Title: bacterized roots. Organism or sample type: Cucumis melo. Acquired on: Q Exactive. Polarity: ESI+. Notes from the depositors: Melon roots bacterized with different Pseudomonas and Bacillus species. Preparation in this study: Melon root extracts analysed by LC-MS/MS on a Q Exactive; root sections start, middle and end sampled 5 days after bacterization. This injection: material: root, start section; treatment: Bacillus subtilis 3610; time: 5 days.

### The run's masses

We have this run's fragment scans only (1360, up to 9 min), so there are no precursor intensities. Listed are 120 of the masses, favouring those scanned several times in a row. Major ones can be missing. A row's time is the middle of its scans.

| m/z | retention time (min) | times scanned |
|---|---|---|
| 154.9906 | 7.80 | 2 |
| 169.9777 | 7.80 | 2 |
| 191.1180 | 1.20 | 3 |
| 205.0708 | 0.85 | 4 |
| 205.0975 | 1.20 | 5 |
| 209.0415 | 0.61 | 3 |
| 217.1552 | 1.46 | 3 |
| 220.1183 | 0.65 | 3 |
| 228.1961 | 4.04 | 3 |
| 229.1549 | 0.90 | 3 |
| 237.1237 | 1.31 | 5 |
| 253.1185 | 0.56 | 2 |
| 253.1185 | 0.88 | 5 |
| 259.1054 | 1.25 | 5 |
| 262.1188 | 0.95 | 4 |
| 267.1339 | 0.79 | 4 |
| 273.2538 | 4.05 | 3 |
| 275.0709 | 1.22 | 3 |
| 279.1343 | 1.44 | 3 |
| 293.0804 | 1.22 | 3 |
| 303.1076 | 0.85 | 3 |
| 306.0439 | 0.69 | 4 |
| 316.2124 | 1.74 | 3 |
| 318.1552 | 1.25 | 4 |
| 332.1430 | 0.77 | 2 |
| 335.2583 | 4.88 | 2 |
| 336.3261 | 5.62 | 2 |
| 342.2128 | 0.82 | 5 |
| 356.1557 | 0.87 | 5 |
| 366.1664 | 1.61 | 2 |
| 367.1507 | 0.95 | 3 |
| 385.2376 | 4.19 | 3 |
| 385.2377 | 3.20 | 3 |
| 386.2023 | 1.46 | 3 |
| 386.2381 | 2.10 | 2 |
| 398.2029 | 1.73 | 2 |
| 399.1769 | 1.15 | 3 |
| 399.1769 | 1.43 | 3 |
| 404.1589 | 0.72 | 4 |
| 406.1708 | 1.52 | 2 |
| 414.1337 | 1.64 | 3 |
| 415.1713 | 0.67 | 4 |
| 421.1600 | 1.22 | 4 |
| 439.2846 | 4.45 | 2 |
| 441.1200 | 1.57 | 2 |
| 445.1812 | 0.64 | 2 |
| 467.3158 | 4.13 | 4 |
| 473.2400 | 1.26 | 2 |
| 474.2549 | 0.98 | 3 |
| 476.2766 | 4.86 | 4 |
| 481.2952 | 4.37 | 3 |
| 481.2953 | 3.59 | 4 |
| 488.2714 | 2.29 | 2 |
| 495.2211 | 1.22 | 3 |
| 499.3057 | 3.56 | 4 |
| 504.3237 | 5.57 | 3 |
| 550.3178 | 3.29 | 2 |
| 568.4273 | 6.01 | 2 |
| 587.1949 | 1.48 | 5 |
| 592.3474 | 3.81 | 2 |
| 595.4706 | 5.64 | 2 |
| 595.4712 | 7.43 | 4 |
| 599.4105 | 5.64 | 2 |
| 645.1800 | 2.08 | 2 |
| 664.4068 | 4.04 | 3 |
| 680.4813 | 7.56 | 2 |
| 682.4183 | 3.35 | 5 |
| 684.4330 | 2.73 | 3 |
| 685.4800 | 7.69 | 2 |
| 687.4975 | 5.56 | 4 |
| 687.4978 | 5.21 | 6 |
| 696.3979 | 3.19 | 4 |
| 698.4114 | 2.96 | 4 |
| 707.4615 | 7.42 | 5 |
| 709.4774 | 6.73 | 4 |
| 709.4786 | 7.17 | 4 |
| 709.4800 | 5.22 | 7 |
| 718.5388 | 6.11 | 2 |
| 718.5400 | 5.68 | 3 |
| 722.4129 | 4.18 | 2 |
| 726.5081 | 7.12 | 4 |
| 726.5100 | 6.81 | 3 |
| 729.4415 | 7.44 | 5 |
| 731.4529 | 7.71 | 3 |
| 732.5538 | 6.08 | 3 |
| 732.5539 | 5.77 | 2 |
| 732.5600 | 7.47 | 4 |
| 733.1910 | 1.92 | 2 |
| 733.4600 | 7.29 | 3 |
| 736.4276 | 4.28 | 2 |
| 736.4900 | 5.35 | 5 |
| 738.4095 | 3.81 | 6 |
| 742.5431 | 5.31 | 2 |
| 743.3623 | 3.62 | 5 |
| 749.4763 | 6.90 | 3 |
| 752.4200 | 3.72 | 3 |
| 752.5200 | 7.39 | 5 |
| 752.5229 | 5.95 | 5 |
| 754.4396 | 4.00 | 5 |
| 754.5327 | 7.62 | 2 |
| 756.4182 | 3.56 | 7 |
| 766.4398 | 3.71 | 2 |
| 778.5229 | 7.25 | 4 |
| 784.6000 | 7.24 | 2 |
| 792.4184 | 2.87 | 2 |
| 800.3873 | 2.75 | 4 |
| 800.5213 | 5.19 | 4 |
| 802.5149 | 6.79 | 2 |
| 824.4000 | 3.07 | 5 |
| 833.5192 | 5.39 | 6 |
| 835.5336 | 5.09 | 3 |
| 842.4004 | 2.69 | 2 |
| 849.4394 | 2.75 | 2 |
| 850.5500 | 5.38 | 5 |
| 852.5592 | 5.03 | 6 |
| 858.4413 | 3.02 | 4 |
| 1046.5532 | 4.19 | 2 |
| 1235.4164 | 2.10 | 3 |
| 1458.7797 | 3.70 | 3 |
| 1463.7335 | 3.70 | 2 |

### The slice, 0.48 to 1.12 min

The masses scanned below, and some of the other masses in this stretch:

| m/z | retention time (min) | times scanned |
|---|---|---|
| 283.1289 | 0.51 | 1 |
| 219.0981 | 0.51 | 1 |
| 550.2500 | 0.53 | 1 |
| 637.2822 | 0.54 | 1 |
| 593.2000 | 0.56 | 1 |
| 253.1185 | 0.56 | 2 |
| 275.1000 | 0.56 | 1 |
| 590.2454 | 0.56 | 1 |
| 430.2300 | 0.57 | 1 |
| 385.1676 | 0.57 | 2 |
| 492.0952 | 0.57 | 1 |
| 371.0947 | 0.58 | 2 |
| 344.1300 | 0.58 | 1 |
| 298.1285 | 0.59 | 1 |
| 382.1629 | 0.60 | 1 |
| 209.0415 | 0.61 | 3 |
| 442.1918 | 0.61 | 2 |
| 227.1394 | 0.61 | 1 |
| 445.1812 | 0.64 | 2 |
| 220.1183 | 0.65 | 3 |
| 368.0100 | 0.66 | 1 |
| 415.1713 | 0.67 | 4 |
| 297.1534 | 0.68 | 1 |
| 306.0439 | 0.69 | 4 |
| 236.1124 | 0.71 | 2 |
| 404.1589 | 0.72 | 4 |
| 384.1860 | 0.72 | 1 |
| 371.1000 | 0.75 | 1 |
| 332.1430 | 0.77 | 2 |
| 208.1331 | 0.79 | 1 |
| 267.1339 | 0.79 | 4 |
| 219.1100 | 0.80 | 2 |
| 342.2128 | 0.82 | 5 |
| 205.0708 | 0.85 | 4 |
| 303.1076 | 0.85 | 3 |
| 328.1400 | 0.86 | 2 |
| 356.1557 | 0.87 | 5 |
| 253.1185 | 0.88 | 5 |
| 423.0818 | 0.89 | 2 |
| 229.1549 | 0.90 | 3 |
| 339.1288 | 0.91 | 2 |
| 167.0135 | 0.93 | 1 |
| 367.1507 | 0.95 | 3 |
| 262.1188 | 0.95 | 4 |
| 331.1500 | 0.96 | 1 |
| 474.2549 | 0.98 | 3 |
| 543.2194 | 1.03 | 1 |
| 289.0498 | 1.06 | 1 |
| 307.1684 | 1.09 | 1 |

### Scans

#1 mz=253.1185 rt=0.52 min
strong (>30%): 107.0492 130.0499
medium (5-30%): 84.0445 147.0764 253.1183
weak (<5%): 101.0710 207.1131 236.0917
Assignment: The ion is C12H17N2O4+. Estimated probability 1.00. Class: Carboxylic acids and derivatives.
Fragment ions: 84.0445 C4H6NO+ | 107.0492 C7H7O+ | 130.0499 C5H8NO3+ | 147.0764 C5H11N2O3+ | 253.1183 C12H17N2O4+ precursor

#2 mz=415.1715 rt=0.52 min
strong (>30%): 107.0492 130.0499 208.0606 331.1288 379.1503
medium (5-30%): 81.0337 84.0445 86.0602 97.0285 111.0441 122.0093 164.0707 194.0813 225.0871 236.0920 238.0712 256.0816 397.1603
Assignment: Ion C18H27N2O9+, likely [M+H]+ of C18H26N2O9; structure open. Estimated probability 0.96. Class: Carboxylic acids and derivatives.
Fragment ions: 81.0337 C5H5O+ | 84.0445 C4H6NO+ | 86.0602 C4H8NO+ | 97.0285 C5H5O2+ | 107.0492 C7H7O+ | 111.0441 C6H7O2+ | 122.0093 C2H4NO5+ | 130.0499 C5H8NO3+ | 164.0707 C9H10NO2+ | 194.0813 C10H12NO3+ | 208.0606 C10H10NO4+ | 225.0871 C10H13N2O4+ | 236.0920 C12H14NO4+ | 238.0712 C11H12NO5+ | 256.0816 C11H14NO6+ | 331.1288 C17H19N2O5+ | 379.1503 C18H23N2O7+ (2 H2O lost) | 397.1603 C18H25N2O8+ (H2O lost)

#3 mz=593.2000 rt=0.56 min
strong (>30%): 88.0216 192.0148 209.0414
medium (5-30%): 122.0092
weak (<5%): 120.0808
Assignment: Formula candidates: C28H37N2O8S2+, score 0.09. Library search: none.

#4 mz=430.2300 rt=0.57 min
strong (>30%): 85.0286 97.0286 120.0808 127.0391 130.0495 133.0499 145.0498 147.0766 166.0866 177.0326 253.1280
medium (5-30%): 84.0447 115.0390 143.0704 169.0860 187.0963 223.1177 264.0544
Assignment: Tentative composition C17H36NO11+. A better scan would help confirm this. Estimated probability 0.77.
Fragment ions: 85.0286 C4H5O2+ | 97.0286 C5H5O2+ | 115.0390 C5H7O3+ | 127.0391 C6H7O3+ | 133.0499 C5H9O4+ | 143.0704 C7H11O3+ | 145.0498 C6H9O4+ | 166.0866 C9H12NO2+ | 169.0860 C9H13O3+ | 187.0963 C9H15O4+ | 223.1177 C9H19O6+ | 253.1280 C10H21O7+

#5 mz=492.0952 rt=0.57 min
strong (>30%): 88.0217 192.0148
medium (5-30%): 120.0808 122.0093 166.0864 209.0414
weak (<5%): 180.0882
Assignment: Low-mass fragments fit 120.0808 C8H10N+. Formula: undetermined. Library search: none.

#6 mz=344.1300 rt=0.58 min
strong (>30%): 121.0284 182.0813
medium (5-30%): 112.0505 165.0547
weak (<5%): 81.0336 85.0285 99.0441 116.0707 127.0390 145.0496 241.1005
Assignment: Low-mass fragments fit 112.0505 C4H6N3O+. Formula candidates: C19H19FNO4+, score 0.38; C22H18NO3+, score 0.12. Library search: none.

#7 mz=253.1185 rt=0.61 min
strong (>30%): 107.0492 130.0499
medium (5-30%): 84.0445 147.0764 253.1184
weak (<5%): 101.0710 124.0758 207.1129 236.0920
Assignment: The ion is C12H17N2O4+. Estimated probability 1.00. Class: Carboxylic acids and derivatives.
Fragment ions: 84.0445 C4H6NO+ | 107.0492 C7H7O+ | 130.0499 C5H8NO3+ | 147.0764 C5H11N2O3+ | 253.1184 C12H17N2O4+ precursor

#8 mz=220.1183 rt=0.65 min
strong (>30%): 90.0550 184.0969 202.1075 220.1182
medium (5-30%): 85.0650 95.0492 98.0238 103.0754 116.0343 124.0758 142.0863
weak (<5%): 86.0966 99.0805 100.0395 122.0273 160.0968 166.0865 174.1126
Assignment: [M+H]+ of pantothenic acid (C9H17NO5); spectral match. CC(C)(CO)C(O)C(=O)NCCC(=O)O. (Organic oxygen compounds > Organooxygen compounds).
Fragment ions: 85.0650 C5H9O+ | 86.0966 C5H12N+ | 90.0550 C3H8NO2+ | 95.0492 C6H7O+ | 98.0238 C4H4NO2+ | 100.0395 C4H6NO2+ | 103.0754 C5H11O2+ (*C(O)C(C)(C)CO) | 116.0343 C4H6NO3+ (*C(=O)NCCC(=O)O) | 124.0758 C7H10NO+ | 142.0863 C7H12NO2+ (C2H6O3 lost) | 160.0968 C7H14NO3+ (*CNC(=O)C(O)C(C)(C)CO) | 166.0865 C9H12NO2+ (3 H2O lost) | 174.1126 C8H16NO3+ (CH2O2 lost) | 184.0969 C9H14NO3+ (2 H2O lost) | 202.1075 C9H16NO4+ (H2O lost) | 220.1182 C9H18NO5+ precursor

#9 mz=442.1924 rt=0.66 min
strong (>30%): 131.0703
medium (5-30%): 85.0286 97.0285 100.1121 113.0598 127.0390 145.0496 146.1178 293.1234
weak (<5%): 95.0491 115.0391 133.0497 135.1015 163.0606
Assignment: The ion is C17H32NO12+. Estimated probability 1.00.
Fragment ions: 85.0286 C4H5O2+ | 97.0285 C5H5O2+ | 113.0598 C6H9O2+ | 115.0391 C5H7O3+ | 127.0390 C6H7O3+ | 131.0703 C6H11O3+ | 145.0496 C6H9O4+ | 293.1234 C12H21O8+

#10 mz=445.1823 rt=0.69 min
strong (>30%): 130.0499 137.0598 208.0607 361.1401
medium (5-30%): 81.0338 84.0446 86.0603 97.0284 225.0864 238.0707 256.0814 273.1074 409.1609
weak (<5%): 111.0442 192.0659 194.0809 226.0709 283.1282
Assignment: Ion C19H29N2O10+, likely [M+H]+ of C19H28N2O10; structure open. Estimated probability 0.98.
Fragment ions: 81.0338 C5H5O+ | 84.0446 C4H6NO+ | 86.0603 C4H8NO+ | 97.0284 C5H5O2+ | 130.0499 C5H8NO3+ | 137.0598 C8H9O2+ | 192.0659 C10H10NO3+ | 208.0607 C10H10NO4+ | 225.0864 C10H13N2O4+ | 238.0707 C11H12NO5+ | 256.0814 C11H14NO6+ | 273.1074 C11H17N2O6+ | 283.1282 C13H19N2O5+ | 361.1401 C18H21N2O6+ | 409.1609 C19H25N2O8+ (2 H2O lost)
Chance of each structure for C19H28N2O10 [M+H]+: 0.08 O=C(CCC(NCC(=O)C(O)C(O)C(O)CO)C(=O)O)NCCc1ccc(O)c(O)c1 (in silico) | 0.06 NC(=O)CCC(NCC1(O)OCC(O)C(O)C1O)C(=O)OCCc1ccc(O)c(O)c1 (in silico) | 0.86 other

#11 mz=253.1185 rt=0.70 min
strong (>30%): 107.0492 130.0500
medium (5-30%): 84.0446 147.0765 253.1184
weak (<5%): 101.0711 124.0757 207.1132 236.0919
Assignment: Ion C12H17N2O4+, likely [M+H]+ of C12H16N2O4; structure open. Estimated probability 0.99. Class: Carboxylic acids and derivatives.
Fragment ions: 84.0446 C4H6NO+ | 107.0492 C7H7O+ | 130.0500 C5H8NO3+ | 147.0765 C5H11N2O3+ | 253.1184 C12H17N2O4+ precursor
Chance of each structure for C12H16N2O4 [M+H]+: 0.42 NC(CCC(=O)NCc1ccc(O)cc1)C(=O)O | 0.07 NC(CCC(=O)NCc1ccccc1O)C(=O)O | 0.51 other

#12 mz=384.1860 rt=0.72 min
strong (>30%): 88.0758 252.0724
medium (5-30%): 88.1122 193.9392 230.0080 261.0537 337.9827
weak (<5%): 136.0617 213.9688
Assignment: Low-mass fragments fit 88.1122 C5H14N+, 88.0758 C4H10NO+. Formula: undetermined. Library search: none.

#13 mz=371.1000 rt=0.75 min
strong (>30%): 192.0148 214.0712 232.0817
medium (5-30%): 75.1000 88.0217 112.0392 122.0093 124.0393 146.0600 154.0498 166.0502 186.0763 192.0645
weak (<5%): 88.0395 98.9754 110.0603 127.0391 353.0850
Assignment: Low-mass fragments fit 154.0498 C7H8NO3+, 124.0393 C6H6NO2+, 112.0392 C5H6NO2+. Formula: undetermined. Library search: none.

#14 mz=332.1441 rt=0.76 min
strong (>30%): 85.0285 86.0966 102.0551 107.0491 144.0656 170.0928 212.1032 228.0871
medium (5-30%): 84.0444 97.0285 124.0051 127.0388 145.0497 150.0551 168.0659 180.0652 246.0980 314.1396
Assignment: Low-mass fragments fit 168.0659 C8H10NO3+, 144.0656 C6H10NO3+, 107.0491 C7H7O+, 102.0551 C4H8NO2+, 97.0285 C5H5O2+, 86.0966 C5H12N+, 85.0285 C4H5O2+, 84.0444 C4H6NO+. Formula: undetermined. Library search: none.

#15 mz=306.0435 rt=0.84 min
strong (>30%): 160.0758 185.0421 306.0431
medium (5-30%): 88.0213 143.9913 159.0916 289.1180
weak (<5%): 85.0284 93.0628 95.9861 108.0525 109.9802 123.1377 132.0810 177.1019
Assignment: [M+Na]+ of C9H17NO5S2, probably CN(C)C(=S)SC1OC(CO)C(O)C(O)C1O. Estimated probability 0.73.
Fragment ions: 88.0213 C3H6NS+ | 143.9913 C3H7NNaS2+ | 306.0431 C9H17NNaO5S2+ precursor
Chance of each structure for C9H17NO5S2 [M+Na]+: 0.73 CN(C)C(=S)SC1OC(CO)C(O)C(O)C1O | 0.27 other

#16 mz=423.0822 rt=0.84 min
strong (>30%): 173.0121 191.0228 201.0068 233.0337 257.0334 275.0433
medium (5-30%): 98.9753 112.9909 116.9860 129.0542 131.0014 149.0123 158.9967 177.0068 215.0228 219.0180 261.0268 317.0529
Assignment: Reads as metal adduct ion. Estimated probability 0.66.

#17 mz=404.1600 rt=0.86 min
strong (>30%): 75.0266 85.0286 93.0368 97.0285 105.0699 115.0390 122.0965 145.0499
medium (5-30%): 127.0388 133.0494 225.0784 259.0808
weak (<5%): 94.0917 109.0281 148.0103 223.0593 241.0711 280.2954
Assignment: Tentative composition C14H30NO10S+. Estimated probability 0.75.
Fragment ions: 75.0266 C3H7S+ | 85.0286 C4H5O2+ | 93.0368 C3H9OS+ | 97.0285 C5H5O2+ | 105.0699 C8H9+ | 115.0390 C5H7O3+ | 127.0388 C6H7O3+ | 133.0494 C5H9O4+ | 145.0499 C6H9O4+ | 225.0784 C8H17O5S+ | 259.0808 C11H15O7+

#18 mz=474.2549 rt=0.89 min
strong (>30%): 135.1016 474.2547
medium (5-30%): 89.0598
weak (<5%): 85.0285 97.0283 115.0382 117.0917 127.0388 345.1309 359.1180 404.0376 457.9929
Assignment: Tentative composition C19H40NO12+. Estimated probability 0.63.
Fragment ions: 89.0598 C4H9O2+ | 97.0283 C5H5O2+ | 135.1016 C6H15O3+ | 474.2547 C19H40NO12+ precursor

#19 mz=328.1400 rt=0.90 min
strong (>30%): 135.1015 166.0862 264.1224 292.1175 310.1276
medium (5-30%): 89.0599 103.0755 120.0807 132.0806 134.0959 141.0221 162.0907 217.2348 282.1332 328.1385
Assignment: [M+H]+ of C15H21NO7; best candidate, uncertain: O=CC(NC(Cc1ccccc1)C(=O)O)C(O)C(O)C(O)CO. Estimated probability 0.62.
Fragment ions: 89.0599 C4H9O2+ | 103.0755 C5H11O2+ | 120.0807 C8H10N+ | 132.0806 C9H10N+ | 134.0959 C9H12N+ | 135.1015 C6H15O3+ | 162.0907 C10H12NO+ | 166.0862 C9H12NO2+ | 264.1224 C14H18NO4+ (CH2O2 + H2O lost) | 282.1332 C14H20NO5+ (CH2O2 lost) | 292.1175 C15H18NO5+ (2 H2O lost) | 310.1276 C15H20NO6+ (H2O lost) | 328.1385 C15H22NO7+ precursor
Chance of each structure for C15H21NO7 [M+H]+: 0.62 O=CC(NC(Cc1ccccc1)C(=O)O)C(O)C(O)C(O)CO | 0.08 NC(Cc1ccccc1)C(=O)OCC(O)C(O)C(O)C(O)C=O | 0.03 NC(Cc1ccccc1)C(=O)OC(C=O)C(O)C(O)C(O)CO | 0.27 other

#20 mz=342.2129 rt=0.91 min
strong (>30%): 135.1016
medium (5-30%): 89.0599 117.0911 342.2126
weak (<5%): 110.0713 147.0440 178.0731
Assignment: Formula candidates: C14H32NO8+, score 0.68. Top candidate: [M+NH4]+ of C14H28O8. If C14H32NO8+: peaks explained: 135.1016 C6H15O3+, 117.0911 C6H13O2+, 89.0599 C4H9O2+. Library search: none.

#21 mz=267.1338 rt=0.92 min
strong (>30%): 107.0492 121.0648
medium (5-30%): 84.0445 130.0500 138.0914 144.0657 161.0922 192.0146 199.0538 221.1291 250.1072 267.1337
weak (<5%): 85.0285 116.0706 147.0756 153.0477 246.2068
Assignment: [M+H]+ of C13H18N2O4; best candidate, uncertain: gamma-glutamyltyramine, NC(CCC(=O)NCCc1ccc(O)cc1)C(=O)O. Estimated probability 0.69. Class: Carboxylic acids and derivatives.
Fragment ions: 84.0445 C4H6NO+ | 107.0492 C7H7O+ | 121.0648 C8H9O+ | 130.0500 C5H8NO3+ | 138.0914 C8H12NO+ | 144.0657 C6H10NO3+ | 161.0922 C6H13N2O3+ | 221.1291 C12H17N2O2+ (CH2O2 lost) | 250.1072 C13H16NO4+ (NH3 lost) | 267.1337 C13H19N2O4+ precursor
Chance of each structure for C13H18N2O4 [M+H]+: 0.69 gamma-glutamyltyramine, NC(CCC(=O)NCCc1ccc(O)cc1)C(=O)O | 0.03 NC(=O)CCC(NCCc1ccc(O)cc1)C(=O)O | 0.28 other

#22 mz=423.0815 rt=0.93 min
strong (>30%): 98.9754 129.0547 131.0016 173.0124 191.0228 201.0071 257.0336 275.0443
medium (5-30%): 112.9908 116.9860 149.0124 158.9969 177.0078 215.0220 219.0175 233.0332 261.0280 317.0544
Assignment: Reads as metal adduct ion. Estimated probability 0.66.

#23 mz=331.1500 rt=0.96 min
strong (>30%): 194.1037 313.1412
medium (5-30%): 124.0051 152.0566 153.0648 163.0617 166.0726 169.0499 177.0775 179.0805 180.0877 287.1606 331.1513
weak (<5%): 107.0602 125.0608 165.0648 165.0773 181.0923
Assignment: Tentative composition C15H19N6O3+. Estimated probability 0.69.
Fragment ions: 107.0602 C6H7N2+ | 152.0566 C5H6N5O+ | 153.0648 C5H7N5O+• | 163.0617 C7H7N4O+ | 165.0773 C7H9N4O+ | 166.0726 C6H8N5O+ | 177.0775 C8H9N4O+ | 179.0805 C7H9N5O+• | 180.0877 C7H10N5O+ | 194.1037 C8H12N5O+ | 287.1606 C14H19N6O+ (CO2 lost) | 313.1412 C15H17N6O2+ (H2O lost) | 331.1513 C15H19N6O3+ precursor
Chance of each structure for C15H18N6O3 [M+H]+: 0.10 Nc1nc2c(c(=O)[nH]1)NC(CCNc1ccc(C(=O)O)cc1)CN2 | 0.09 CN1c2c(nc(N)[nH]c2=O)NCC1CNc1ccc(C(=O)O)cc1 | 0.04 CN1CC(CNc2ccc(C(=O)O)cc2)Nc2nc(N)[nH]c(=O)c21 | 0.77 other

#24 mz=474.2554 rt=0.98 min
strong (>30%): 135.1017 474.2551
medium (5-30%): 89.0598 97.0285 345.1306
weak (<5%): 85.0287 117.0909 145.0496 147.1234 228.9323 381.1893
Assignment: Tentative composition C19H40NO12+. Estimated probability 0.63.
Fragment ions: 89.0598 C4H9O2+ | 97.0285 C5H5O2+ | 135.1017 C6H15O3+ | 474.2551 C19H40NO12+ precursor

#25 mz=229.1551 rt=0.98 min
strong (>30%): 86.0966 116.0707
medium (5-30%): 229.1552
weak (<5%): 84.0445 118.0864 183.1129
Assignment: Tentatively H-Ile-Pro-OH, CCC(C)C(N)C(=O)N1CCCC1C(=O)O or a related isomer (C11H20N2O3, [M+H]+). Estimated probability 0.51. Class: Carboxylic acids and derivatives.
Fragment ions: 86.0966 C5H12N+ | 116.0707 C5H10NO2+ | 183.1129 C9H15N2O2+ (C2H6O lost) | 229.1552 C11H21N2O3+ precursor
Chance of each structure for C11H20N2O3 [M+H]+: 0.18 H-Ile-Pro-OH, CCC(C)C(N)C(=O)N1CCCC1C(=O)O | 0.14 Leucylproline, CC(C)CC(N)C(=O)N1CCCC1C(=O)O | 0.68 other

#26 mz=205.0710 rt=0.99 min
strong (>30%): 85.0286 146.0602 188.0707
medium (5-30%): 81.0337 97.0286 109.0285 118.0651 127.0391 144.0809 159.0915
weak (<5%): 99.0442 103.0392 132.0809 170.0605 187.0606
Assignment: The ion is C8H13O6+. A better scan would help confirm this. Some main peaks are unassigned, so the spectrum may be mixed.

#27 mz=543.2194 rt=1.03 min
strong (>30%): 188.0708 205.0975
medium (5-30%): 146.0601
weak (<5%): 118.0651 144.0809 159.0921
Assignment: Formula candidates: C24H35N2O12+, score 0.65. If C24H35N2O12+: fragments: 205.0975 C11H13N2O2+, 188.0708 C11H10NO2+, 146.0601 C9H8NO+. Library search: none.

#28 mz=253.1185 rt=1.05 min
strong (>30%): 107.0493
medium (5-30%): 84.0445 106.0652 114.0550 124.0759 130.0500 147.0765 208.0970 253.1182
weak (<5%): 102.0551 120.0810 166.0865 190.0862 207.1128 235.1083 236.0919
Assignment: Tentatively NC(CCC(=O)NCc1ccccc1O)C(=O)O or a related isomer (C12H16N2O4, [M+H]+). Estimated probability 0.51. Class: Carboxylic acids and derivatives.
Fragment ions: 84.0445 C4H6NO+ | 106.0652 C7H8N+ | 107.0493 C7H7O+ | 114.0550 C5H8NO2+ | 124.0759 C7H10NO+ | 130.0500 C5H8NO3+ | 147.0765 C5H11N2O3+ | 208.0970 C11H14NO3+ (CH3NO lost) | 236.0919 C12H14NO4+ (NH3 lost) | 253.1182 C12H17N2O4+ precursor

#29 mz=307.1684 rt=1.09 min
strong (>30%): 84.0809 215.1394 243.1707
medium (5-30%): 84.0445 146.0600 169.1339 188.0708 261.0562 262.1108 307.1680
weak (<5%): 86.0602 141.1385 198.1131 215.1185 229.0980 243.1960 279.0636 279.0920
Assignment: Formula candidates: C13H27N2O4S+, score 0.65. Top candidate: [M+H]+ of C13H26N2O4S. If C13H27N2O4S+: assigned product ions: 262.1108 C11H20NO4S+, 243.1707 C12H23N2O3+, 215.1394 C10H19N2O3+, 169.1339 C9H17N2O+, 146.0600 C9H8NO+, 84.0809 C5H10N+, 84.0445 C4H6NO+. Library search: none.

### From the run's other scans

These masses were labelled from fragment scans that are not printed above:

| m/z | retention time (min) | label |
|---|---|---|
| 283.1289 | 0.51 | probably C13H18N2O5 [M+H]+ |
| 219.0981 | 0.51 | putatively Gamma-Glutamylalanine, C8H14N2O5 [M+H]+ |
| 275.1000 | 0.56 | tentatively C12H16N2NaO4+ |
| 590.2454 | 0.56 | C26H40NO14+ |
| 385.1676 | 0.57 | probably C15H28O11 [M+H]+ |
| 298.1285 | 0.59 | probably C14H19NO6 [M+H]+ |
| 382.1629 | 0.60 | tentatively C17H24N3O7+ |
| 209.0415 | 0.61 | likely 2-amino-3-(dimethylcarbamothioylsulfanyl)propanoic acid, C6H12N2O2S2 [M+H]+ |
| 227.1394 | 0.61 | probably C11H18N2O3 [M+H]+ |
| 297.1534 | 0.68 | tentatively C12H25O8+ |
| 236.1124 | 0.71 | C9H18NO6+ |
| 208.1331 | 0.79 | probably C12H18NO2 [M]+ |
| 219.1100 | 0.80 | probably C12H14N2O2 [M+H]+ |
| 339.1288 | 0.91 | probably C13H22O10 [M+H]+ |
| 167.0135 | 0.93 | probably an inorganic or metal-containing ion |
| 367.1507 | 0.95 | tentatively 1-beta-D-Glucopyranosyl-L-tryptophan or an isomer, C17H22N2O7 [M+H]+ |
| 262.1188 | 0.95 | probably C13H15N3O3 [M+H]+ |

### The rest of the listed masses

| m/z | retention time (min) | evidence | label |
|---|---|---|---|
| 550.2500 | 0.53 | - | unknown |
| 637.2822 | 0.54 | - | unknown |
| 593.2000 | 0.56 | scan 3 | unknown |
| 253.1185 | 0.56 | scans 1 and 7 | C12H17N2O4+ |
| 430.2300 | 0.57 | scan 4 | tentatively C17H36NO11+ |
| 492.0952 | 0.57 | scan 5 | unknown |
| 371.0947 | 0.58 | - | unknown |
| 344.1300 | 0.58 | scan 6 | unknown |
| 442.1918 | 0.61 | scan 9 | C17H32NO12+ |
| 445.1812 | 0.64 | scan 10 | probably C19H28N2O10 [M+H]+ |
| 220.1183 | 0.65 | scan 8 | putatively pantothenic acid, C9H17NO5 [M+H]+ |
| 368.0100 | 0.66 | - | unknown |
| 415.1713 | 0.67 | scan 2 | probably C18H26N2O9 [M+H]+ |
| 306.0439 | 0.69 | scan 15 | likely CN(C)C(=S)SC1OC(CO)C(O)C(O)C1O, C9H17NO5S2 [M+Na]+ |
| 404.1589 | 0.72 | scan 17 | tentatively C14H30NO10S+ |
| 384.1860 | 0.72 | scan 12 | unknown |
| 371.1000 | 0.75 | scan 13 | unknown |
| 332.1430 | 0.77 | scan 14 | unknown |
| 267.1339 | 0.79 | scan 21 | tentatively gamma-glutamyltyramine, C13H18N2O4 [M+H]+ |
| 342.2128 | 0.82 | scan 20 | unknown |
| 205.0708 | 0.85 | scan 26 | probably C8H13O6+ (the spectrum may be mixed) |
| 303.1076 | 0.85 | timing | probably [M+H-2H2O]+ of the molecule that gives 339.1288 (C13H22O10) |
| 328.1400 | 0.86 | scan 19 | tentatively O=CC(NC(Cc1ccccc1)C(=O)O)C(O)C(O)C(O)CO, C15H21NO7 [M+H]+ |
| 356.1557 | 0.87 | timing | probably [M+NH4]+ of the molecule that gives 339.1288 (C13H22O10) |
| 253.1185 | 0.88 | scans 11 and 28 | tentatively NC(CCC(=O)NCc1ccccc1O)C(=O)O or an isomer, C12H16N2O4 [M+H]+ |
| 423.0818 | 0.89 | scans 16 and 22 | probably a metal adduct ion |
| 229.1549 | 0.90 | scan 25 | tentatively H-Ile-Pro-OH or an isomer, C11H20N2O3 [M+H]+ |
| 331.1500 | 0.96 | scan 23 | tentatively C15H19N6O3+ |
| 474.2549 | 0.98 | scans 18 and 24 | tentatively C19H40NO12+ |
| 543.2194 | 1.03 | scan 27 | unknown |
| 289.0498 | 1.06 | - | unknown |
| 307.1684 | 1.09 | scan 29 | unknown |

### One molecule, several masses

- At 0.91 min, 3 masses probably come from one molecule, C13H22O10: 339.1288 [M+H]+, 356.1557 [M+NH4]+ and 303.1076 [M+H-2H2O]+.